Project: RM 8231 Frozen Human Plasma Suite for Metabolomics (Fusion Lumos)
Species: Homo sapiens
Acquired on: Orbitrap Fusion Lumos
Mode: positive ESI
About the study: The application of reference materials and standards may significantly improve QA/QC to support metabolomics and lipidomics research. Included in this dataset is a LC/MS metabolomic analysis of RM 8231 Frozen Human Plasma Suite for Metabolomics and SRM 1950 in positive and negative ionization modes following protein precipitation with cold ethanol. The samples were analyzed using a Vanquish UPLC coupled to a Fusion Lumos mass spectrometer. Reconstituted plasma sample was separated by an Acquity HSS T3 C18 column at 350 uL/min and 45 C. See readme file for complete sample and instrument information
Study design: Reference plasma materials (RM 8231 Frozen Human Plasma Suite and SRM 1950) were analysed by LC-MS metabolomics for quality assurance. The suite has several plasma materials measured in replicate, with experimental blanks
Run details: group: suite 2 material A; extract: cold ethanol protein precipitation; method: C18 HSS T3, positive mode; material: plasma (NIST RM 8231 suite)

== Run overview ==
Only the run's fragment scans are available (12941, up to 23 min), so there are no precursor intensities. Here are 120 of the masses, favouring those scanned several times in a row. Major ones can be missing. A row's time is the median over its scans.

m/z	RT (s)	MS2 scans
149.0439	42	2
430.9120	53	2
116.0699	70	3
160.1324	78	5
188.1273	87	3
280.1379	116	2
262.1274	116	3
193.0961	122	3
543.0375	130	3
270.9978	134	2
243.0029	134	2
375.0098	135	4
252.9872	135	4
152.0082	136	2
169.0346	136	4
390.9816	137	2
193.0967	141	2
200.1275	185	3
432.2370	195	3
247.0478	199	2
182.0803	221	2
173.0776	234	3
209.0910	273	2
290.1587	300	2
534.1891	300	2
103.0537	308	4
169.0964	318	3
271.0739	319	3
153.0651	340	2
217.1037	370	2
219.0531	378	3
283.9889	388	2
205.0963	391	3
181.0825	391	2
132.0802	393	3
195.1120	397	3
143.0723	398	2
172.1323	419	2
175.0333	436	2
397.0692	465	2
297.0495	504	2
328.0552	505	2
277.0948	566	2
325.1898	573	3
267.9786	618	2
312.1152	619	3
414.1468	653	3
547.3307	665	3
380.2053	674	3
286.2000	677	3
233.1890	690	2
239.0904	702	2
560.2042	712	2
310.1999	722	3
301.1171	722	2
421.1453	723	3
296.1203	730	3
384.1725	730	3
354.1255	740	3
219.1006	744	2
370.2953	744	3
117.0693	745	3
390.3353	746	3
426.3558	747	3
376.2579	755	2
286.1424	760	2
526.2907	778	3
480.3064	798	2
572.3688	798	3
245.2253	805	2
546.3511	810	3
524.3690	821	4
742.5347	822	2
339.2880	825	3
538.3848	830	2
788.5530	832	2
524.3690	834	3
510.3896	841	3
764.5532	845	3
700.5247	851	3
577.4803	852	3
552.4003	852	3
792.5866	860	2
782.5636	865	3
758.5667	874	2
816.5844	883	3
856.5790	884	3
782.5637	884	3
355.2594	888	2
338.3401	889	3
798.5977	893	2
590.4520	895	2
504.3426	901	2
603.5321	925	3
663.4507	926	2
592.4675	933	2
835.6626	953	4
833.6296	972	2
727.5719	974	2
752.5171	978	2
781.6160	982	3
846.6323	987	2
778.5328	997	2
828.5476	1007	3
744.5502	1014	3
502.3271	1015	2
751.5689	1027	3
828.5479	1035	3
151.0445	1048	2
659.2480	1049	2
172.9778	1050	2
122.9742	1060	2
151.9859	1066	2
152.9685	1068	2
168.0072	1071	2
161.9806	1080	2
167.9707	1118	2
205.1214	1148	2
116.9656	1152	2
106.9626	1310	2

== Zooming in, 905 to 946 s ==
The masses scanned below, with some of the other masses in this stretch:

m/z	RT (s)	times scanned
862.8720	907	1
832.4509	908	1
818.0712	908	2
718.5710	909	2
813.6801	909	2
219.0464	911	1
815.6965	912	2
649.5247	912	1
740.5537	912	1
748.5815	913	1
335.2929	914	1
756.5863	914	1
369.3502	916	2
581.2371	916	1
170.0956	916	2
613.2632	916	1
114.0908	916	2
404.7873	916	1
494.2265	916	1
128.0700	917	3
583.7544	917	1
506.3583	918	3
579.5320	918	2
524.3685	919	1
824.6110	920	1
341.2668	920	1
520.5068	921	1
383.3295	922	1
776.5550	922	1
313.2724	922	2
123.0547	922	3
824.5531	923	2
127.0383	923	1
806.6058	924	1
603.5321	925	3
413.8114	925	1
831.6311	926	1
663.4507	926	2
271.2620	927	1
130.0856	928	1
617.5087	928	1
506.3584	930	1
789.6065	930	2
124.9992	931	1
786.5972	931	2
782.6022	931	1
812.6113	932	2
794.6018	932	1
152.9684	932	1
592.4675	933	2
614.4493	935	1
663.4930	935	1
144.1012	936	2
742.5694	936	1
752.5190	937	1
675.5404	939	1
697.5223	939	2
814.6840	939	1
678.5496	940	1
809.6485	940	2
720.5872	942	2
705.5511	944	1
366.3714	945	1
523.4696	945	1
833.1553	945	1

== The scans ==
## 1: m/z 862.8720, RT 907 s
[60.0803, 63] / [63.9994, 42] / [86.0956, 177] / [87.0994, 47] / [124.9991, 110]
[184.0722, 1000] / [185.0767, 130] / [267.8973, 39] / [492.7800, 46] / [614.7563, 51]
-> Small ions: 86.0956 C5H12N+, 60.0803 C3H10N+.

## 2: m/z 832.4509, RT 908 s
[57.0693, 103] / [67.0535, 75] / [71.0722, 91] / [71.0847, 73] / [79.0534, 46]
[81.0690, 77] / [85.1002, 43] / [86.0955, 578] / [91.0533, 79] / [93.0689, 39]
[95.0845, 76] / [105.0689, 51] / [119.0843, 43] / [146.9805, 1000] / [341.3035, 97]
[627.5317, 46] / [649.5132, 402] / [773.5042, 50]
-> Small ions: 95.0845 C7H11+, 91.0533 C7H7+, 86.0955 C5H12N+, 81.0690 C6H9+, 57.0693 C4H9+.

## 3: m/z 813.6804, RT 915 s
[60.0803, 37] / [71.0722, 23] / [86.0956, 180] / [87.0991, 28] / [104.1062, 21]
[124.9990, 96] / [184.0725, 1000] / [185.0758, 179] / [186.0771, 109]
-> Fragments are those of a sphingomyelin. Mass fits SM 42:2;O2, C47H93N2O6P, as [M+H]+.

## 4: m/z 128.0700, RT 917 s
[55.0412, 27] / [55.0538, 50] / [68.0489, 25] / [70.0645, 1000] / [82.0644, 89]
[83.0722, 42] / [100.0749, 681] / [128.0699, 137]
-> Composition C6H10NO2+; not identified further. Confidence 0.99.
Structure candidates for C6H9NO2 [M+H]+, most likely first: 0.21 5,6,7,7a-tetrahydro-3H-pyrrolo[1,2-c][1,3]oxazol-1-one, O=C1OCN2CCCC12; 0.79 other

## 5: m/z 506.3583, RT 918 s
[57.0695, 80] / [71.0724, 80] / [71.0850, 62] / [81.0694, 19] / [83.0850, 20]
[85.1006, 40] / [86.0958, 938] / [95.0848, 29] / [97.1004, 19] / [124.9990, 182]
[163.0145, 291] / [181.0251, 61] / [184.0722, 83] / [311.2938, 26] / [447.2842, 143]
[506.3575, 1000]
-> Composition C26H53NO6P+; not identified further. Confidence 1.00.

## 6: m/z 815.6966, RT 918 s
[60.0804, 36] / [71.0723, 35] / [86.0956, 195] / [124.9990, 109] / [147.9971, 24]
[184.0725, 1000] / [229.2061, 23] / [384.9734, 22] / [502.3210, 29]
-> [M+H]+ of SM 42:1;O2, C47H95N2O6P (rule-based lipid annotation).

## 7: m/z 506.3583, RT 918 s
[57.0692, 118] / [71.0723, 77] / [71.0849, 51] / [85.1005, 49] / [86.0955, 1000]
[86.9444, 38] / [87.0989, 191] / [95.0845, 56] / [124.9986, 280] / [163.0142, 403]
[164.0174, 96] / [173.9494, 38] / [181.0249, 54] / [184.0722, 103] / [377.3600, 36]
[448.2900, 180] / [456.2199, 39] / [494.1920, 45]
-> Composition C26H53NO6P+; not identified further. Confidence 0.97.

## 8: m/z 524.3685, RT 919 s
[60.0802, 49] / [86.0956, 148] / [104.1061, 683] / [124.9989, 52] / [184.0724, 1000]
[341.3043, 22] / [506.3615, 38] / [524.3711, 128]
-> lysophosphatidylcholine; LPC 18:0; C26H54NO7P; [M+H]+.

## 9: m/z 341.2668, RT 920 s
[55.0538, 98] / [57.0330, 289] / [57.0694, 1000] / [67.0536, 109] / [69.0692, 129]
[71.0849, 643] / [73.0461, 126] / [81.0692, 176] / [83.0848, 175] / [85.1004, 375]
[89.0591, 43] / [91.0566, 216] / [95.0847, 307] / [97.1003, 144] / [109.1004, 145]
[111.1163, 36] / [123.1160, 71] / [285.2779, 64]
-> Tentative composition C20H37O4+. This spectrum alone may not be enough to confirm it. Confidence 0.63.

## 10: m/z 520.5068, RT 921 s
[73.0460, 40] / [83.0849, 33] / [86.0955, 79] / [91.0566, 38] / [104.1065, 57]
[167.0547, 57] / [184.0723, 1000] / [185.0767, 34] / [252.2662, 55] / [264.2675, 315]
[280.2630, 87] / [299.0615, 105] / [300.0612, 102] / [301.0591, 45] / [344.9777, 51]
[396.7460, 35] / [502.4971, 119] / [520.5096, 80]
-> ceramide; Cer 18:1;O2/16:0; C34H67NO3; [M+H-H2O]+.

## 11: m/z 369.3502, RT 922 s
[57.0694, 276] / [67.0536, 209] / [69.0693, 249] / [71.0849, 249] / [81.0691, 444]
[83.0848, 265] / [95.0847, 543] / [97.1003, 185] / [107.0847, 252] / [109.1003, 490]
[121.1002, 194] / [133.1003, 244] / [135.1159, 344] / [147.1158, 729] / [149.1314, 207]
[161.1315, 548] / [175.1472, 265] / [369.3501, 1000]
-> Composition C27H45+; not identified further. Confidence 1.00. Class: Steroids and steroid derivatives.

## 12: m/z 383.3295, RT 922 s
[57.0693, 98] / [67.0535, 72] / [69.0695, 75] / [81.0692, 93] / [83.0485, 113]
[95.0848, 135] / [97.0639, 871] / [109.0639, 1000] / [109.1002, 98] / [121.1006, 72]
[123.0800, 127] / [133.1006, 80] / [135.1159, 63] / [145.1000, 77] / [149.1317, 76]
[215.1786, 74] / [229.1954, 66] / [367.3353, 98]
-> Composition C27H43O+; not identified further. Confidence 1.00. Class: Steroids and steroid derivatives.

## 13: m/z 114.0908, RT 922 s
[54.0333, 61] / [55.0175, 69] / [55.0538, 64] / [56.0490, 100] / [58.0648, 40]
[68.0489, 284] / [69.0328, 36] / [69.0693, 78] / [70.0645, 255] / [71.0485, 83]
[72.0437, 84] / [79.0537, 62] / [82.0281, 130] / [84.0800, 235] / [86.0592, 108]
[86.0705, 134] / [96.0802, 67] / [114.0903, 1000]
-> Composition C6H12NO+; not identified further. Confidence 1.00.

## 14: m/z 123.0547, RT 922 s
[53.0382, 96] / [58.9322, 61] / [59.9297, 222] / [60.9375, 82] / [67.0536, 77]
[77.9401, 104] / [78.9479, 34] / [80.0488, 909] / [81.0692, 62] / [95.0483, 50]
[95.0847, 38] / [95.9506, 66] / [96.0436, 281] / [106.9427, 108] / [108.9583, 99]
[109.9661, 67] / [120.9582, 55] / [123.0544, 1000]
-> [M+H]+ of C6H6N2O: Nicotinamide, NC(=O)c1cccnc1. Confidence 0.96. Class: Pyridines and derivatives.
Structure candidates for C6H6N2O [M+H]+, most likely first: 0.96 Nicotinamide, NC(=O)c1cccnc1; 0.04 other

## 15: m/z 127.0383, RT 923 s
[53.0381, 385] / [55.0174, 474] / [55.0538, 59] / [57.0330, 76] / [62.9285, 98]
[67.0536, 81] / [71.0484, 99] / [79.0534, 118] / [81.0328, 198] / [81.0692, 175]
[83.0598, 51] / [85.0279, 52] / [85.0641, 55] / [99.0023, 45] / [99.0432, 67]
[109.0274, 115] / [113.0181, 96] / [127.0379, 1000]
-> Composition C6H7O3+; not identified further. Confidence 0.99.

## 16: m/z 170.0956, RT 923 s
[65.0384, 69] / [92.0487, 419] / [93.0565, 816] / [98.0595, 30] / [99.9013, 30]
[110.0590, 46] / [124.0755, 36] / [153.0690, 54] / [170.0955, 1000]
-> Composition C12H12N+; not identified further. Confidence 1.00. Class: Benzene and substituted derivatives.

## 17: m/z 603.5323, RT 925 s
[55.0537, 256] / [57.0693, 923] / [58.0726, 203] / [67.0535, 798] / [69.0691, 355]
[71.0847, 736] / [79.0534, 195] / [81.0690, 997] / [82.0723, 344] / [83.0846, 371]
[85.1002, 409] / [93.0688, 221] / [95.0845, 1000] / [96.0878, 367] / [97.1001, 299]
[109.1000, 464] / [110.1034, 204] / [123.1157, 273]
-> Composition C39H71O4+; not identified further. Confidence 0.93.

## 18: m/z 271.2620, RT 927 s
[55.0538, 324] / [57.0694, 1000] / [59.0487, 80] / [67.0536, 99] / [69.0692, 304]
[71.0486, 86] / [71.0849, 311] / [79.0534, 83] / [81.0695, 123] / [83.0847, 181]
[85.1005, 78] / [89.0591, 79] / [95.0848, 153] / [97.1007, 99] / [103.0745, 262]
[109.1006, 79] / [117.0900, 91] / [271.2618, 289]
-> C17H35O2+; most likely C17H34O2 as [M+H]+. No structure assigned. Confidence 0.97. Class: Fatty Acyls.

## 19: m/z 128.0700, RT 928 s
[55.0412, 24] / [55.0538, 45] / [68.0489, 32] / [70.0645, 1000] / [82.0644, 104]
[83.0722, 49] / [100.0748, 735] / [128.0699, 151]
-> Composition C6H10NO2+; not identified further. Confidence 0.99.
Structure candidates for C6H9NO2 [M+H]+, most likely first: 0.21 5,6,7,7a-tetrahydro-3H-pyrrolo[1,2-c][1,3]oxazol-1-one, O=C1OCN2CCCC12; 0.79 other

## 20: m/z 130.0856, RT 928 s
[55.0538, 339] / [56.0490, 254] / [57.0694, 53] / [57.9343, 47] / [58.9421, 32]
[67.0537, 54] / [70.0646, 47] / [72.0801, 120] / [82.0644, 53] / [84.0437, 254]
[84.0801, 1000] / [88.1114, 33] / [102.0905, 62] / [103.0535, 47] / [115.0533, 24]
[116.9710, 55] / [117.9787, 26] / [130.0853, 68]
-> Composition C6H12NO2+; not identified further. Confidence 1.00.

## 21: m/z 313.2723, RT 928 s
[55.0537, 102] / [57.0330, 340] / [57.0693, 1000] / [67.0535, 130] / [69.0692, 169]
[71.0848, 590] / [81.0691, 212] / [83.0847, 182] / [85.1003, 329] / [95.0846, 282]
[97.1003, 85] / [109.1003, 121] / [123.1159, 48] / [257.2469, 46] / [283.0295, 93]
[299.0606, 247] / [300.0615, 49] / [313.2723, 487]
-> [M+H-H2O]+ of MG 16:0, C19H38O4. Confidence 0.91.

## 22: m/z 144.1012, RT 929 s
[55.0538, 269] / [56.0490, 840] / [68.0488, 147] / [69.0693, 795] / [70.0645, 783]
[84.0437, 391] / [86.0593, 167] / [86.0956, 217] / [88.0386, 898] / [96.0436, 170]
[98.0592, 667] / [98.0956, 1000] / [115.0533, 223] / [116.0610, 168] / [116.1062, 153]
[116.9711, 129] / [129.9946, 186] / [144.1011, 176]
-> Composition C7H14NO2+; not identified further. Confidence 0.99.

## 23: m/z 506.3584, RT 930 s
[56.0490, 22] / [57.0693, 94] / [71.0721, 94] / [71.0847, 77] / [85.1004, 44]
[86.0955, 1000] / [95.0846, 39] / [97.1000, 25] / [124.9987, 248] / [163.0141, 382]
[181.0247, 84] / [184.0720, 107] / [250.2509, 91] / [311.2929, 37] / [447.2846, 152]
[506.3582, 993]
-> Composition C26H53NO6P+; not identified further. Confidence 1.00. Class: Glycerophospholipids.

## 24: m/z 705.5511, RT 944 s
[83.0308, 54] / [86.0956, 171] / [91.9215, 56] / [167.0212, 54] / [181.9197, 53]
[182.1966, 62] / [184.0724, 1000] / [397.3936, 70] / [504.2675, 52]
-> Tentative composition C38H78N2O7P+. Confidence 0.90.

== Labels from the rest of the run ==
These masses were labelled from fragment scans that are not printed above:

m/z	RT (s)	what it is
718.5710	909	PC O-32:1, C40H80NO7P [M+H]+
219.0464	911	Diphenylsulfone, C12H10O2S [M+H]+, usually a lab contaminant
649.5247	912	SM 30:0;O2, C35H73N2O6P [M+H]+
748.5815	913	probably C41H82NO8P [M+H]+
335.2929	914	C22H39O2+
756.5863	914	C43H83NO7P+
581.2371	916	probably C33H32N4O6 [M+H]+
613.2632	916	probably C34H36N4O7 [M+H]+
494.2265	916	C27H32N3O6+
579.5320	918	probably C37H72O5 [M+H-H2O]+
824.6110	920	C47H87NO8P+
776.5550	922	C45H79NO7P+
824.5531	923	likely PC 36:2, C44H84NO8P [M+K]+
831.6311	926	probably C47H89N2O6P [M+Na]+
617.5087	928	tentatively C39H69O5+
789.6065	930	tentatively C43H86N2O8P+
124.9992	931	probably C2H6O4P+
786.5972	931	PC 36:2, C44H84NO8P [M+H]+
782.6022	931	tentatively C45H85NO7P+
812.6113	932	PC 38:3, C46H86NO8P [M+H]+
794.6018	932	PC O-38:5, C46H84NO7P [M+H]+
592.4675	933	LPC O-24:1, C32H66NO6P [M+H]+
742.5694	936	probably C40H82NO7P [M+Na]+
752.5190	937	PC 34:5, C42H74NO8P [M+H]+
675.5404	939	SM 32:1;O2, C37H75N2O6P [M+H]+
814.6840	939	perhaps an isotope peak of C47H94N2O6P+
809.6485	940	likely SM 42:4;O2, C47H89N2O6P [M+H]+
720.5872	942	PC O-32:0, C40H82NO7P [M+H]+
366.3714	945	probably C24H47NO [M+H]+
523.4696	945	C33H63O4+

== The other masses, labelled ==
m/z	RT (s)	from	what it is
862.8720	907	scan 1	unlabelled
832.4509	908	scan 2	unlabelled
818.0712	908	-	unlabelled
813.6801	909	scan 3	SM 42:2;O2, C47H93N2O6P [M+H]+
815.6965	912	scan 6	SM 42:1;O2, C47H95N2O6P [M+H]+
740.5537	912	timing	probably [M+Na]+ of the molecule that gives 718.5710 (PC O-32:1)
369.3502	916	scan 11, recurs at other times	C27H45+ (perhaps background, or a peak's tail)
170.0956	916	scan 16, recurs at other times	C12H12N+ (perhaps background, or a peak's tail)
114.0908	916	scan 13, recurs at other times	C6H12NO+ (perhaps background, or a peak's tail)
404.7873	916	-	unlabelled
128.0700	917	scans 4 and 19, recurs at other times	C6H10NO2+ (perhaps background, or a peak's tail)
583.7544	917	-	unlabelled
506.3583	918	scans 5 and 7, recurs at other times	C26H53NO6P+ (perhaps background, or a peak's tail)
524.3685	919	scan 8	LPC 18:0, C26H54NO7P [M+H]+
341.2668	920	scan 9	tentatively C20H37O4+
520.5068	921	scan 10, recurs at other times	Cer 18:1;O2/16:0, C34H67NO3 [M+H-H2O]+ (perhaps background, or a peak's tail)
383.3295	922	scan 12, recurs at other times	C27H43O+ (perhaps background, or a peak's tail)
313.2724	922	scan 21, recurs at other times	MG 16:0, C19H38O4 [M+H-H2O]+ (perhaps background, or a peak's tail)
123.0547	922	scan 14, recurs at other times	Nicotinamide, C6H6N2O [M+H]+ (perhaps background, or a peak's tail)
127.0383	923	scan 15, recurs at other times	C6H7O3+ (perhaps background, or a peak's tail)
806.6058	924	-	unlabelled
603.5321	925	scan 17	C39H71O4+
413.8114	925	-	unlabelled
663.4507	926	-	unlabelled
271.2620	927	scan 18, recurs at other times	probably C17H34O2 [M+H]+ (perhaps background, or a peak's tail)
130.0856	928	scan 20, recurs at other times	C6H12NO2+ (perhaps background, or a peak's tail)
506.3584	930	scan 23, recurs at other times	C26H53NO6P+ (perhaps background, or a peak's tail)
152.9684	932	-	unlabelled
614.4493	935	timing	probably [M+Na]+ of the molecule that gives 592.4675 (LPC O-24:1)
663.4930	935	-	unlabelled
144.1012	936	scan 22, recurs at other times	C7H14NO2+ (perhaps background, or a peak's tail)
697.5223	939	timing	probably [M+Na]+ of the molecule that gives 675.5404 (SM 32:1;O2)
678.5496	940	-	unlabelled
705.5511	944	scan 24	tentatively C38H78N2O7P+
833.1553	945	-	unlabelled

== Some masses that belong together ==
- At 909 s, 2 masses probably come from one molecule, PC O-32:1 (C40H80NO7P): 718.5710 [M+H]+ and 740.5537 [M+Na]+.
- At 933 s, 2 masses probably come from one molecule, LPC O-24:1 (C32H66NO6P): 592.4675 [M+H]+ and 614.4493 [M+Na]+.
- At 939 s, 2 masses probably come from one molecule, SM 32:1;O2 (C37H75N2O6P): 675.5404 [M+H]+ and 697.5223 [M+Na]+.